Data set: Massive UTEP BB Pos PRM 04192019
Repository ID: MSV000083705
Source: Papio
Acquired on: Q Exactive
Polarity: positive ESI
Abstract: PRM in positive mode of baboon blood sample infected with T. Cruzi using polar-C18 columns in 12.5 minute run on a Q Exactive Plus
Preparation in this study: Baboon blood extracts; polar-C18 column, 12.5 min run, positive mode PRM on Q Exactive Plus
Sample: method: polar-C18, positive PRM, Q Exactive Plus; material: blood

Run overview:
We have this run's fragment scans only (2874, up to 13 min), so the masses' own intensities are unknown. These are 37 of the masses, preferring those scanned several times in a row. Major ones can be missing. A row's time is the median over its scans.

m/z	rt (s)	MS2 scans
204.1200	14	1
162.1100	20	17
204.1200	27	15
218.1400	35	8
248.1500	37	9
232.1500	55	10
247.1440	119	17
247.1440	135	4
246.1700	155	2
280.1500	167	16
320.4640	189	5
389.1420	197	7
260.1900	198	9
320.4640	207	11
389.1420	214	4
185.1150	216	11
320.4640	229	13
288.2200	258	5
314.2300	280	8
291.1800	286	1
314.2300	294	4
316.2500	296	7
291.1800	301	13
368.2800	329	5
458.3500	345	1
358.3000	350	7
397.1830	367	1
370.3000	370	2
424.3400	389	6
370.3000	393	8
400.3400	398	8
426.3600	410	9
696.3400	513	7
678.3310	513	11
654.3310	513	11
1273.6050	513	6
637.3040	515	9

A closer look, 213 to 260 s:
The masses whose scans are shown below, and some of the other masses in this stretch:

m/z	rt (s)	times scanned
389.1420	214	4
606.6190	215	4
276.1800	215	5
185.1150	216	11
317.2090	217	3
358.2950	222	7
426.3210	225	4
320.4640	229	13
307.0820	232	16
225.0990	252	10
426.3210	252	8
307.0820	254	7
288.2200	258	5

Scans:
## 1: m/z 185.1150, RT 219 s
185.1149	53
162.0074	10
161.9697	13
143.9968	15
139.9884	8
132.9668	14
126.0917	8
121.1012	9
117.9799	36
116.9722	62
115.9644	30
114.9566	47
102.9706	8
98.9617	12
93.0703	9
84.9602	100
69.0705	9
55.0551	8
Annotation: Reads as inorganic or metal-containing ion. A better scan would help confirm this. (p = 0.78)

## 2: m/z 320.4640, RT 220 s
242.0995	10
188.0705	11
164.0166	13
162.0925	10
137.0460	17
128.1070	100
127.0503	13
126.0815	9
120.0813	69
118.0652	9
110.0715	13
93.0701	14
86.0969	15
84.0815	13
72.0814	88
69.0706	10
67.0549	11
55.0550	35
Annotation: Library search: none. No formula scored well. Low-mass fragments fit 120.0813 C8H10N+, 118.0652 C8H8N+, 93.0701 C7H9+, 86.0969 C5H12N+, 84.0815 C5H10N+, 72.0814 C4H10N+, 69.0706 C5H9+, 67.0549 C5H7+, 55.0550 C4H7+. Commonly read as 120.0813 (phenylalanine immonium), though other structures fit.

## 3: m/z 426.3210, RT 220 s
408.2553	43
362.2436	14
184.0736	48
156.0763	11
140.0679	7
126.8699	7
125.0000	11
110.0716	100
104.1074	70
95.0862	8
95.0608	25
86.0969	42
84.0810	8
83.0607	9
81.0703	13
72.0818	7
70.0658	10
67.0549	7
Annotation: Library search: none. No formula scored well. Low-mass fragments fit 104.1074 C5H14NO+, 95.0862 C7H11+, 95.0608 C5H7N2+, 86.0969 C5H12N+, 84.0810 C5H10N+, 83.0607 C4H7N2+, 81.0703 C6H9+, 72.0818 C4H10N+, 70.0658 C4H8N+, 67.0549 C5H7+. Commonly read as 104.1074 (choline), though other structures fit.

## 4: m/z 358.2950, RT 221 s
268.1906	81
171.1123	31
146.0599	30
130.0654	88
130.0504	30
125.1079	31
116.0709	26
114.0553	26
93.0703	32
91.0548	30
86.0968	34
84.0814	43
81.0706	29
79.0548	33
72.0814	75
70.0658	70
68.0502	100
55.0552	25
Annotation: Best ion formula, uncertain: C20H40NO4+. A better scan would help confirm this. (p = 0.79).
Fragment ions:
- 55.0552 = C4H7+
- 68.0502 = C4H6N+
- 70.0658 = C4H8N+
- 72.0814 = C4H10N+
- 79.0548 = C6H7+
- 81.0706 = C6H9+
- 84.0814 = C5H10N+
- 86.0968 = C5H12N+
- 91.0548 = C7H7+
- 93.0703 = C7H9+
- 114.0553 = C5H8NO2+
- 116.0709 = C5H10NO2+
- 130.0504 = C5H8NO3+
- 130.0654 = C9H8N+

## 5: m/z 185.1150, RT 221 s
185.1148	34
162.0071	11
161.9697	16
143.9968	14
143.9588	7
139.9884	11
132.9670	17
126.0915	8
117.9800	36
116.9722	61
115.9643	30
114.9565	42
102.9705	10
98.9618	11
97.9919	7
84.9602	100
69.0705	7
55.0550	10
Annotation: Reads as inorganic or metal-containing ion. A better scan would help confirm this. (p = 0.78)

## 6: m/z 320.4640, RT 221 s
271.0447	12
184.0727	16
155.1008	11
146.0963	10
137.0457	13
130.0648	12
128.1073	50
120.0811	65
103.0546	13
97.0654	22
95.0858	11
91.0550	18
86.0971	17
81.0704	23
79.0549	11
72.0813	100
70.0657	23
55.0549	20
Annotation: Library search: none. No formula scored well. Low-mass fragments fit 120.0811 C8H10N+, 103.0546 C8H7+, 95.0858 C7H11+, 91.0550 C7H7+, 86.0971 C5H12N+, 81.0704 C6H9+, 79.0549 C6H7+, 72.0813 C4H10N+, 70.0657 C4H8N+, 55.0549 C4H7+. Commonly read as 120.0811 (phenylalanine immonium), 91.0550 (benzyl or tropylium), 70.0657 (proline immonium), though other structures fit.

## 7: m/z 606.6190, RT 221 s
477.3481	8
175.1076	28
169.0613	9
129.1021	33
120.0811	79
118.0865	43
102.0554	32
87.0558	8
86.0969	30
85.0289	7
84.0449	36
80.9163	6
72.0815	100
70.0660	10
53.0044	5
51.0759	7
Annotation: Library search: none. Formula candidates: C40H80NO2+, score 0.77. If C40H80NO2+: fragment formulas: 120.0811 C8H10N+, 118.0865 C5H12NO2+, 102.0554 C4H8NO2+, 86.0969 C5H12N+, 85.0289 C4H5O2+, 84.0449 C4H6NO+, 72.0815 C4H10N+, 70.0660 C4H8N+.

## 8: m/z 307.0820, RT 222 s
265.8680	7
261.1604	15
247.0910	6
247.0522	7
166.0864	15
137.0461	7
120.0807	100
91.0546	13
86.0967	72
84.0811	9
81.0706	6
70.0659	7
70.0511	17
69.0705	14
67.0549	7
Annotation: Best ion formula, uncertain: C16H11N4O3+. The call may need more than this one scan.

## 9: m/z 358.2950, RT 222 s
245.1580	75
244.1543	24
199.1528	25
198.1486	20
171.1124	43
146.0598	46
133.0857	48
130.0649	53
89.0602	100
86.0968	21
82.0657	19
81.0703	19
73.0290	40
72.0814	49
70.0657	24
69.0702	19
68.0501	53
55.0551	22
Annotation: Best ion formula, uncertain: C20H40NO4+. (p = 0.59).
Fragment ions:
- 55.0551 = C4H7+
- 68.0501 = C4H6N+
- 69.0702 = C5H9+
- 70.0657 = C4H8N+
- 72.0814 = C4H10N+
- 73.0290 = C3H5O2+
- 81.0703 = C6H9+
- 82.0657 = C5H8N+
- 86.0968 = C5H12N+
- 130.0649 = C9H8N+
- 198.1486 = C11H20NO2+
- 244.1543 = C12H22NO4+

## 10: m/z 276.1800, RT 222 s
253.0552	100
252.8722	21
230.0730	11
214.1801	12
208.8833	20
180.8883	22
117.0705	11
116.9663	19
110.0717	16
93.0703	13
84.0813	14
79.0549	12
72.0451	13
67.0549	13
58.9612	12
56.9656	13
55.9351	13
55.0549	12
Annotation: Best ion formula, uncertain: C13H26NO5+. The call may need more than this one scan. Some main peaks are unassigned, so the spectrum may be mixed.

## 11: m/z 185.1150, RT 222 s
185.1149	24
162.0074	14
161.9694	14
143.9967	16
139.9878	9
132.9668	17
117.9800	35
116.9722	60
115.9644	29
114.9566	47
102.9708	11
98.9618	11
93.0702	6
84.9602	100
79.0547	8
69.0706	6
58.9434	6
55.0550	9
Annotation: Reads as inorganic or metal-containing ion. A better scan would help confirm this. (p = 0.78)

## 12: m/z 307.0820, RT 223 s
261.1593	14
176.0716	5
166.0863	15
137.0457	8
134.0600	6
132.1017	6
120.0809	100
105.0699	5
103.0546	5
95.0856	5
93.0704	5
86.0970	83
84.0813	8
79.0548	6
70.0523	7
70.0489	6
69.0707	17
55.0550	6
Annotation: Best ion formula, uncertain: C16H11N4O3+. The call may need more than this one scan.

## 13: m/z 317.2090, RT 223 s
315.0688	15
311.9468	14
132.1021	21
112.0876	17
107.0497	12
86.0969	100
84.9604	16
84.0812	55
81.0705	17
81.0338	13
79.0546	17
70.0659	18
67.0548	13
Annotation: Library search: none. No formula scored well. Low-mass fragments fit 86.0969 C5H12N+, 84.0812 C5H10N+, 81.0705 C6H9+, 79.0546 C6H7+, 70.0659 C4H8N+, 67.0548 C5H7+. Commonly read as 86.0969 (leucine or isoleucine immonium), 84.0812 (lysine or pipecolate immonium), 70.0659 (proline immonium), though other structures fit.

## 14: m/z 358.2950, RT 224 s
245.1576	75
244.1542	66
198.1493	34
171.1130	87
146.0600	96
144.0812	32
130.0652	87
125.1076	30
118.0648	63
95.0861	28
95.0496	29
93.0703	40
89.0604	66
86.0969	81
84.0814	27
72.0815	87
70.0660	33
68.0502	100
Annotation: Best ion formula, uncertain: C20H40NO4+. A better scan would help confirm this. (p = 0.81).
Fragment ions:
- 93.0703 = C7H9+
- 95.0496 = C6H7O+
- 95.0861 = C7H11+
- 198.1493 = C11H20NO2+
- 244.1542 = C12H22NO4+

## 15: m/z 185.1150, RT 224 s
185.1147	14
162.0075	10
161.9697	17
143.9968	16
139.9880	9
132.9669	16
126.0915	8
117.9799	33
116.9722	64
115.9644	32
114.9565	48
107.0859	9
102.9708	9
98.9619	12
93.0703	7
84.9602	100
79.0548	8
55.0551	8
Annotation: Reads as inorganic or metal-containing ion. A better scan would help confirm this. (p = 0.78)

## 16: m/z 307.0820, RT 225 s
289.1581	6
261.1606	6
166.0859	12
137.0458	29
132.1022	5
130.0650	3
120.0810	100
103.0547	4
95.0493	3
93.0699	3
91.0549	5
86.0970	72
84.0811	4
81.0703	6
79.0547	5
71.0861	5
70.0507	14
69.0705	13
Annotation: Best ion formula, uncertain: C16H11N4O3+. The call may need more than this one scan.

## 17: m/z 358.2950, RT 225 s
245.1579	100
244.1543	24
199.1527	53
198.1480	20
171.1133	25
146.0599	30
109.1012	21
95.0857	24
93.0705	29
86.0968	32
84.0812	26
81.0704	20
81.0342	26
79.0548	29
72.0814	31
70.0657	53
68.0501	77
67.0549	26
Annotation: Best ion formula, uncertain: C20H40NO4+. A better scan would help confirm this. (p = 0.79).
Fragment ions:
- 67.0549 = C5H7+
- 68.0501 = C4H6N+
- 70.0657 = C4H8N+
- 72.0814 = C4H10N+
- 79.0548 = C6H7+
- 81.0342 = C5H5O+
- 81.0704 = C6H9+
- 84.0812 = C5H10N+
- 86.0968 = C5H12N+
- 93.0705 = C7H9+
- 95.0857 = C7H11+
- 109.1012 = C8H13+
- 198.1480 = C11H20NO2+
- 244.1543 = C12H22NO4+

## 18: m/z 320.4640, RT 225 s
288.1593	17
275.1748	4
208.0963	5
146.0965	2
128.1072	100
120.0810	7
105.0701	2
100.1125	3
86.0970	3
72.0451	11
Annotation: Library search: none. No formula scored well. Low-mass fragments fit 120.0810 C8H10N+, 72.0451 C3H6NO+.

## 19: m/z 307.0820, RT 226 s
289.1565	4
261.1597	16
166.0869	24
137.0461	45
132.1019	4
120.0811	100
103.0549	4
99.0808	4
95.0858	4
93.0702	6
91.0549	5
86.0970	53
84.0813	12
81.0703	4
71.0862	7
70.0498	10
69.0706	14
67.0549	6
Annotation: Best ion formula, uncertain: C16H11N4O3+. The call may need more than this one scan.

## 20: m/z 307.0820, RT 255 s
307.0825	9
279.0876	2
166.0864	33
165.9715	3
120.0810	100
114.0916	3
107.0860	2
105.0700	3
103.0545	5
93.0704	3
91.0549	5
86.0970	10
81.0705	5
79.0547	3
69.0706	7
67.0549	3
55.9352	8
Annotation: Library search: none. No formula scored well. Low-mass fragments fit 120.0810 C8H10N+, 86.0970 C5H12N+, 69.0706 C5H9+. Commonly read as 120.0810 (phenylalanine immonium), though other structures fit.

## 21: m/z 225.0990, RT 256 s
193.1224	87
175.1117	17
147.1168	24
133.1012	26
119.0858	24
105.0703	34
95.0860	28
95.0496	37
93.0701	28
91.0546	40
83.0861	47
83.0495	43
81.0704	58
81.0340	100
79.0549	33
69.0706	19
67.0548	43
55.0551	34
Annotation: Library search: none. No formula scored well. Low-mass fragments fit 119.0858 C9H11+, 105.0703 C8H9+, 95.0860 C7H11+, 93.0701 C7H9+, 91.0546 C7H7+, 83.0861 C6H11+, 81.0704 C6H9+, 79.0549 C6H7+, 69.0706 C5H9+, 67.0548 C5H7+, 55.0551 C4H7+. Commonly read as 91.0546 (benzyl or tropylium), though other structures fit.

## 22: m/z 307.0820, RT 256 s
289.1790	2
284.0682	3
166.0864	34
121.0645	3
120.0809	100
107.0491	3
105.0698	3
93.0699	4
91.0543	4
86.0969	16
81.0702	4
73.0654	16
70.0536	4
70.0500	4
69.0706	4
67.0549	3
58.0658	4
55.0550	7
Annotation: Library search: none. No formula scored well. Low-mass fragments fit 120.0809 C8H10N+, 86.0969 C5H12N+, 55.0550 C4H7+. Commonly read as 120.0809 (phenylalanine immonium), 86.0969 (leucine or isoleucine immonium), though other structures fit.

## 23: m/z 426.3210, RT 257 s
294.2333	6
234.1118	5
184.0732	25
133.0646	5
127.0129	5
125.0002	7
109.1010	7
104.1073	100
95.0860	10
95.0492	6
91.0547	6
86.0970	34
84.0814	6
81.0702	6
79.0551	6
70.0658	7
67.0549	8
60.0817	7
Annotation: Best ion formula, uncertain: C24H44NO5+. The call may need more than this one scan. (p = 0.61).
Fragment ions:
- 67.0549 = C5H7+
- 79.0551 = C6H7+
- 81.0702 = C6H9+
- 91.0547 = C7H7+
- 95.0492 = C6H7O+
- 95.0860 = C7H11+
- 109.1010 = C8H13+
- 133.0646 = C9H9O+
- 234.1118 = C13H16NO3+

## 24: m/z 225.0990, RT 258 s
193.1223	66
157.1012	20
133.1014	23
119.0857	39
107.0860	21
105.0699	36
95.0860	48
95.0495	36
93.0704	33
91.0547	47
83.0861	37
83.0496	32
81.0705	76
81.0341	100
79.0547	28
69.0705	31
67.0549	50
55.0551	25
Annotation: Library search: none. No formula scored well. Low-mass fragments fit 133.1014 C10H13+, 119.0857 C9H11+, 107.0860 C8H11+, 95.0860 C7H11+, 93.0704 C7H9+, 91.0547 C7H7+, 83.0861 C6H11+, 81.0705 C6H9+, 79.0547 C6H7+, 69.0705 C5H9+, 67.0549 C5H7+, 55.0551 C4H7+. Commonly read as 91.0547 (benzyl or tropylium), though other structures fit.

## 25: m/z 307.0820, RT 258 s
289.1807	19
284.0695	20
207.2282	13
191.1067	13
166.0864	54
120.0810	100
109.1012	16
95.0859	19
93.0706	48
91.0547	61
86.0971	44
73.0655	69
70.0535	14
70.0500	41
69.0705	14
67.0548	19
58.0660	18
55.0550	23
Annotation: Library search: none. No formula scored well. Low-mass fragments fit 120.0810 C8H10N+, 95.0859 C7H11+, 93.0706 C7H9+, 91.0547 C7H7+, 86.0971 C5H12N+, 69.0705 C5H9+, 67.0548 C5H7+, 58.0660 C3H8N+, 55.0550 C4H7+. Commonly read as 120.0810 (phenylalanine immonium), 91.0547 (benzyl or tropylium), 86.0971 (leucine or isoleucine immonium), though other structures fit.

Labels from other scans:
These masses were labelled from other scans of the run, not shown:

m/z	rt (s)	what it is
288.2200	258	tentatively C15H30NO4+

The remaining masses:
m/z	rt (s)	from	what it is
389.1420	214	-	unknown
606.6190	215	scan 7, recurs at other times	unknown (perhaps background, or a peak's tail)
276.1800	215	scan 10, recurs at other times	tentatively C13H26NO5+ (the spectrum may be mixed) (perhaps background, or a peak's tail)
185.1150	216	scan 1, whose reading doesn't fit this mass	unknown
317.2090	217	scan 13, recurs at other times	unknown (perhaps background, or a peak's tail)
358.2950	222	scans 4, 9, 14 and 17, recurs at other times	tentatively C20H40NO4+ (perhaps background, or a peak's tail)
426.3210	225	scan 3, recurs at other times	unknown (perhaps background, or a peak's tail)
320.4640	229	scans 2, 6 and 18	unknown
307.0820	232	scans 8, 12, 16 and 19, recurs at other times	tentatively C16H11N4O3+ (perhaps background, or a peak's tail)
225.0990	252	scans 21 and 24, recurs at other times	unknown (perhaps background, or a peak's tail)
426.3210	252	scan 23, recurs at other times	tentatively C24H44NO5+ (perhaps background, or a peak's tail)
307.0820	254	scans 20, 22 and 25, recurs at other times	unknown (perhaps background, or a peak's tail)